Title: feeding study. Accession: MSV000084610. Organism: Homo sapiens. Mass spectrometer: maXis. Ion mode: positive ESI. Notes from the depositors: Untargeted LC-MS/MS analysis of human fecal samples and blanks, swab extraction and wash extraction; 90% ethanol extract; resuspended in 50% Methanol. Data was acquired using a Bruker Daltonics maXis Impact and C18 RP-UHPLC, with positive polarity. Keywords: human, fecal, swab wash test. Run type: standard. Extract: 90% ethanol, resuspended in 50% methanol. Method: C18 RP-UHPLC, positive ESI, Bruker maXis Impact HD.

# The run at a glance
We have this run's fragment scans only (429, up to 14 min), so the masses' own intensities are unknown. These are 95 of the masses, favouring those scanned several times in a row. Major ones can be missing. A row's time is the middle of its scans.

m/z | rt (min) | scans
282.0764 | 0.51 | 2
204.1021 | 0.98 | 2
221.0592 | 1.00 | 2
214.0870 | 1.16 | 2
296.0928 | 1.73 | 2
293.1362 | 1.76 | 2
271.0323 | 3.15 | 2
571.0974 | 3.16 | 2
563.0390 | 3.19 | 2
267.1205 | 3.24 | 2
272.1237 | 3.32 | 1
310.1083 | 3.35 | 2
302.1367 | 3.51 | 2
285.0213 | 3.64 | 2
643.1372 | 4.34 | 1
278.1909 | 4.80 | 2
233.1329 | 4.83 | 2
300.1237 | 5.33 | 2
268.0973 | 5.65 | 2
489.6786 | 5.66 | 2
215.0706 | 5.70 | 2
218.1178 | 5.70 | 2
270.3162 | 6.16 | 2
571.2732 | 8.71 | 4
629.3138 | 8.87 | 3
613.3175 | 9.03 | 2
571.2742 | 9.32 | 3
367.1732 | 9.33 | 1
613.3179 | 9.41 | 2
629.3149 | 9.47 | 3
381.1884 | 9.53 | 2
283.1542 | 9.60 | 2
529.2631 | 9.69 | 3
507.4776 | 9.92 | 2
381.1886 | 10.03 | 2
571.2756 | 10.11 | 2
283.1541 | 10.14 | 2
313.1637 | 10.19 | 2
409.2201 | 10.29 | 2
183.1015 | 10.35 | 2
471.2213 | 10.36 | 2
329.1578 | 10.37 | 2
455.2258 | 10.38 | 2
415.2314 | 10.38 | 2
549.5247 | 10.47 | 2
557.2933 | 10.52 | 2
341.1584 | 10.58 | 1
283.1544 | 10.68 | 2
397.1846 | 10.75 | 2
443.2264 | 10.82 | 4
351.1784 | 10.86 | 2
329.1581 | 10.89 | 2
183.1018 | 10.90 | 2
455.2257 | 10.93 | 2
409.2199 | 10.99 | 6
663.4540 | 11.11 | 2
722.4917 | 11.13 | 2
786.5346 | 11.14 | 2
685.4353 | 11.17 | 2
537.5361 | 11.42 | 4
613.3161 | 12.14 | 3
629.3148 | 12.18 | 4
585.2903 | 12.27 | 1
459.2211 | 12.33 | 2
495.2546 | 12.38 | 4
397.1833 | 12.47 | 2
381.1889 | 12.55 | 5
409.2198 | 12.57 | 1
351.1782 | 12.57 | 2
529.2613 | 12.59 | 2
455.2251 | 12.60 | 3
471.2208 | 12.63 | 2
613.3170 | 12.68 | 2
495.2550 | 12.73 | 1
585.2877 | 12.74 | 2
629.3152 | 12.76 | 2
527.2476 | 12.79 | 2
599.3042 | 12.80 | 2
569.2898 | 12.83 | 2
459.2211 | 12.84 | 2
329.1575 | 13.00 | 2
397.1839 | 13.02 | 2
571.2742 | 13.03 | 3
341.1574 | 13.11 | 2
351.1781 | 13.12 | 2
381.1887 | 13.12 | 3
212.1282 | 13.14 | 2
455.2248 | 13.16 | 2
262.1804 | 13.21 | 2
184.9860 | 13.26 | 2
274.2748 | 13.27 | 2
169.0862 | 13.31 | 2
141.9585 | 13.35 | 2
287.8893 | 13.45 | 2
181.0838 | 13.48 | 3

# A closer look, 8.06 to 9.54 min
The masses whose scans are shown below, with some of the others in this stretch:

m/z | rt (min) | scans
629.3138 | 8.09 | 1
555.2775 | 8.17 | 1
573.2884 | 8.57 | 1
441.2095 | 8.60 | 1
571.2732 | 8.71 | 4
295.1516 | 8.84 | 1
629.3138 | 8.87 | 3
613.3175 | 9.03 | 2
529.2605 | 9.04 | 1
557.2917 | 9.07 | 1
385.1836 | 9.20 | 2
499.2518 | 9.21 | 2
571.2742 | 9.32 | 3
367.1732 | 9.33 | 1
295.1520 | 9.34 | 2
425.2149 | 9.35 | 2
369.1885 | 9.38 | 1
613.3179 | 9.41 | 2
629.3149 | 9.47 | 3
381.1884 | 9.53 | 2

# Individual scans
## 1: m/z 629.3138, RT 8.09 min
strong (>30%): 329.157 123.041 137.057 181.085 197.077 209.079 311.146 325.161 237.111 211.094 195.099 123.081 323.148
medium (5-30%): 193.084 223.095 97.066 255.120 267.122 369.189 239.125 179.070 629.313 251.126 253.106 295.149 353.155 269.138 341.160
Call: Low-mass fragments fit 97.066 C6H9O+. Formula candidates: C29H50NaO13+, score 0.12. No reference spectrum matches.

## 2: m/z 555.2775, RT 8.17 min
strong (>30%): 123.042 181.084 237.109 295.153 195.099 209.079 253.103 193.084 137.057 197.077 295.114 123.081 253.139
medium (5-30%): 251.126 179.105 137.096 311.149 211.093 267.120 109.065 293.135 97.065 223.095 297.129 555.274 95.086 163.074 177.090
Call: Low-mass fragments fit 95.086 C7H11+. Formula candidates: C26H44NaO11+, score 0.12. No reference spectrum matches.

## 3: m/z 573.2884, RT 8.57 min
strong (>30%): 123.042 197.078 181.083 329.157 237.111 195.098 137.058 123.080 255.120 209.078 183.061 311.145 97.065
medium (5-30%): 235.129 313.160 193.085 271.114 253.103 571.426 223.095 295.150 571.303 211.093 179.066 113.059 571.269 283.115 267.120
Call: Formula candidates: C26H46NaO12+, score 0.12. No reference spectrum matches.

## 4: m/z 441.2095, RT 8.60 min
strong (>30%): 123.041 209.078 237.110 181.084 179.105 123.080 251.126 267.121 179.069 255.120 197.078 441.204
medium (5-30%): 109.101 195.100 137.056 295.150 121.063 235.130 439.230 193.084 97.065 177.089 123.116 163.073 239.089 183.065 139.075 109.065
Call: Formula candidates: C20H34NaO9+, score 0.12. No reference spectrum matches.

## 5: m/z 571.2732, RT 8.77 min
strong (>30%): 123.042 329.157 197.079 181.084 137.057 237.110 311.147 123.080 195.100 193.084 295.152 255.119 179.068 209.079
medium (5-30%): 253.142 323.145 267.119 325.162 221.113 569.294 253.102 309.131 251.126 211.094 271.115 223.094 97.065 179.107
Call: Formula candidates: C26H44NaO12+, score 0.09. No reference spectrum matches.

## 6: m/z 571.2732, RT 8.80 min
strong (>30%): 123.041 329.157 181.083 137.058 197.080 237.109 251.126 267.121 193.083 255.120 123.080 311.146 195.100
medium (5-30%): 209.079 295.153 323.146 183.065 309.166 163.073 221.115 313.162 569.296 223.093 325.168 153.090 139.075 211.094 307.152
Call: Formula candidates: C26H44NaO12+, score 0.12. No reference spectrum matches.

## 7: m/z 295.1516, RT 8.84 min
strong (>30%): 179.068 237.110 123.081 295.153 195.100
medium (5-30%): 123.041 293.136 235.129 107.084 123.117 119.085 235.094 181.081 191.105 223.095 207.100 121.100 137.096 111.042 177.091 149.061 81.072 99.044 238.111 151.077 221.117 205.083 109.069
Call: Tentative composition C12H19N6O3+. This spectrum alone may not be enough to confirm it. Estimated probability 0.63.
Ranked candidates for C12H18N6O3 [M+H]+:
- 0.44 Puromycin aminonucleoside, CN(C)c1ncnc2c1ncn2C1OC(CO)C(N)C1O
- 0.03 CN(C)c1ncnc2c1ncn2C1OC(CO)C(O)C1N
- 0.53 something else
Peak formulas, by exact mass:
- 235.094 C9H11N6O2+ (C3H8O lost)
- 207.100 C8H11N6O+ (C4H8O2 lost)
- 205.083 C8H9N6O+ (C4H10O2 lost)
- 191.105 C8H11N6+
- 107.084 C8H11+
- 99.044 C5H7O2+

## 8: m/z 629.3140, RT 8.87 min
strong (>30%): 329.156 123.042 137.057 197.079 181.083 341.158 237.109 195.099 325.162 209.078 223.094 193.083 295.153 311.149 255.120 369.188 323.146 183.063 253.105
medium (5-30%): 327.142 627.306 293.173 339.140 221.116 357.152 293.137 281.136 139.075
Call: Formula candidates: C29H50NaO13+, score 0.10. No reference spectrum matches.

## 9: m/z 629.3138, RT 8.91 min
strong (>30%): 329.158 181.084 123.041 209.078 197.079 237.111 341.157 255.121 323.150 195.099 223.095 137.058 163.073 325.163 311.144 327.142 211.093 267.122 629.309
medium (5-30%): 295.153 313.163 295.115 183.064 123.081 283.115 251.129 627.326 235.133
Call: Formula candidates: C29H50NaO13+, score 0.11. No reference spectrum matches.

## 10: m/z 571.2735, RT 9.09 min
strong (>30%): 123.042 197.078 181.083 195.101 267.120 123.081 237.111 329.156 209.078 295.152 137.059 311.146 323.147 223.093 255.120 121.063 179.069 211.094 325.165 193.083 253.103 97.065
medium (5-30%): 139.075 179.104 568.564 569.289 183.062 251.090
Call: Formula candidates: C26H44NaO12+, score 0.11. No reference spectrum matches.

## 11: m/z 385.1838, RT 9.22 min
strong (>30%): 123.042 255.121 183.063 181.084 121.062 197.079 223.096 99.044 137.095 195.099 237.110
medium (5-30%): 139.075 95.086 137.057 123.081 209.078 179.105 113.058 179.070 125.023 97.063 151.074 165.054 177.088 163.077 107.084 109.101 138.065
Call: No confident formula. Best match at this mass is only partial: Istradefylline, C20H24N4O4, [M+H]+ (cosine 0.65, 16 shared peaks).

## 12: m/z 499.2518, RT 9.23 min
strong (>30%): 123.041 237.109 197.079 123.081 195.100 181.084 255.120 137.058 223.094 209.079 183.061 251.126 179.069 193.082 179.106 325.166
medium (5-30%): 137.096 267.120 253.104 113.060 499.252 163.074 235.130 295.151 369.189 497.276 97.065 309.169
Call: Formula candidates: C23H40NaO10+, score 0.11. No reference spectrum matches.

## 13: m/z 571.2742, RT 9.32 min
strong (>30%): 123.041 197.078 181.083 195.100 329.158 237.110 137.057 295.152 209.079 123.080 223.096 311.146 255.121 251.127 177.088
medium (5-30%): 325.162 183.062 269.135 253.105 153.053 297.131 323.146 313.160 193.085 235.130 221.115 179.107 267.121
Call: Formula candidates: C26H44NaO12+, score 0.08. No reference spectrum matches.

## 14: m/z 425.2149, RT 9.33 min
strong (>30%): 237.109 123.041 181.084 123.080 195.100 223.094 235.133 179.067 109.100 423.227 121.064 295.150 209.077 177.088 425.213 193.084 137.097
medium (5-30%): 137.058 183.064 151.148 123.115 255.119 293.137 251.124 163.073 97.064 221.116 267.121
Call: C20H34NaO8+; most likely C20H34O8 as [M+Na]+. No structure assigned. This scan alone may not settle the call. Estimated probability 0.75.
Peak formulas, by exact mass:
- 425.213 precursor
- 293.137 C14H22NaO5+
- 251.124 C12H20NaO4+
- 163.073 C8H12NaO2+
- 151.148 C11H19+

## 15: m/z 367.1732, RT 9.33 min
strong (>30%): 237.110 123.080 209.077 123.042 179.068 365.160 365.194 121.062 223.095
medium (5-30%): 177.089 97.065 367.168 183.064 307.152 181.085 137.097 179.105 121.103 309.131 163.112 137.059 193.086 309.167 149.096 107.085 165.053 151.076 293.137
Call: Tentative composition C17H28NaO7+. This spectrum alone may not be enough to confirm it. Estimated probability 0.69.
Peak formulas, by exact mass:
- 367.168 precursor
- 307.152 C15H24NaO5+ (C2H4O2 lost)
- 163.112 C11H15O+
- 151.076 C9H11O2+
- 149.096 C10H13O+
- 107.085 C8H11+
- 97.065 C6H9O+

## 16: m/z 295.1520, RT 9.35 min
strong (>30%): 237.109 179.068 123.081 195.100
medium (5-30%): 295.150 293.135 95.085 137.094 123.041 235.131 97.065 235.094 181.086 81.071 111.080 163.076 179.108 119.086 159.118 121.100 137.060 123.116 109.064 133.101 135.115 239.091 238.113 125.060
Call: Tentative composition C16H23O5+. This spectrum alone may not be enough to confirm it. Estimated probability 0.62.
Peak formulas, by exact mass:
- 239.091 C12H15O5+ (C4H8 lost)
- 163.076 C10H11O2+
- 159.118 C12H15+
- 133.101 C10H13+
- 125.060 C7H9O2+
- 123.116 C9H15+
- 119.086 C9H11+
- 111.080 C7H11O+
- 109.064 C7H9O+
- 97.065 C6H9O+
- 95.085 C7H11+
- 81.071 C6H9+

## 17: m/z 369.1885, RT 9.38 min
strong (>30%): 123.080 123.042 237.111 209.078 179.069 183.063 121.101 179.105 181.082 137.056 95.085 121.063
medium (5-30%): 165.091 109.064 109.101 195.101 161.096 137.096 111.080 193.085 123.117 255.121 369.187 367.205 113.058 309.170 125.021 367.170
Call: C17H30NaO7+; most likely C17H30O7 as [M+Na]+. No structure assigned. This scan alone may not settle the call. Estimated probability 0.83.
Peak formulas, by exact mass:
- 369.187 precursor
- 165.091 C10H13O2+
- 161.096 C11H13O+
- 125.021 C4H6NaO3+
- 123.117 C9H15+
- 109.101 C8H13+
- 109.064 C7H9O+
- 95.085 C7H11+

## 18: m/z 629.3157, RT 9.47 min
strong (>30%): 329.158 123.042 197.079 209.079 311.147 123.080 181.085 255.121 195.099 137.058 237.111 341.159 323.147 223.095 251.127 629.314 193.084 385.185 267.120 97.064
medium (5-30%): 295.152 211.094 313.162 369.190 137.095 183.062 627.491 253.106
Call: Formula candidates: C29H50NaO13+, score 0.11. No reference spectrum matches.

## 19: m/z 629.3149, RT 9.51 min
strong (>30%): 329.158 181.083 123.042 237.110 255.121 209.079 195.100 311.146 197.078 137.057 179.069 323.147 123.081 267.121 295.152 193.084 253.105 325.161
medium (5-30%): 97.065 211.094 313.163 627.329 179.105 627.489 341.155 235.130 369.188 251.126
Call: Formula candidates: C29H50NaO13+, score 0.10. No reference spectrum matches.

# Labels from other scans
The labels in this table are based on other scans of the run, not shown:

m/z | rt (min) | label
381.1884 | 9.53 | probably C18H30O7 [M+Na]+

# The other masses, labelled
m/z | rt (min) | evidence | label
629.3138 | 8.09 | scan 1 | not assigned
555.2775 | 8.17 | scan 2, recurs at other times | not assigned (perhaps background, or a peak's tail)
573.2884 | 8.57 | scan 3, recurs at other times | not assigned (perhaps background, or a peak's tail)
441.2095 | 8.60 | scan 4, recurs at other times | not assigned (perhaps background, or a peak's tail)
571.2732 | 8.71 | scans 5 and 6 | not assigned
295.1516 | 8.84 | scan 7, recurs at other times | tentatively C12H19N6O3+ (perhaps background, or a peak's tail)
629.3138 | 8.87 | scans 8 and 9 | not assigned
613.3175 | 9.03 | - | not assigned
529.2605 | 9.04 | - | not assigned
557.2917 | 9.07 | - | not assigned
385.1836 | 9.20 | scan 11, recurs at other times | not assigned (perhaps background, or a peak's tail)
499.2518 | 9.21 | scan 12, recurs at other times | not assigned (perhaps background, or a peak's tail)
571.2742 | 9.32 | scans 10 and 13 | not assigned
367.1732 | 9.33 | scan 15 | tentatively C17H28NaO7+
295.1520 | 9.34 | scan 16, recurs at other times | tentatively C16H23O5+ (perhaps background, or a peak's tail)
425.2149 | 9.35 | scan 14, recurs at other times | probably C20H34O8 [M+Na]+ (perhaps background, or a peak's tail)
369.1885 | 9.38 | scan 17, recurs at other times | probably C17H30O7 [M+Na]+ (perhaps background, or a peak's tail)
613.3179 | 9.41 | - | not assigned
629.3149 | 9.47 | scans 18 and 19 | not assigned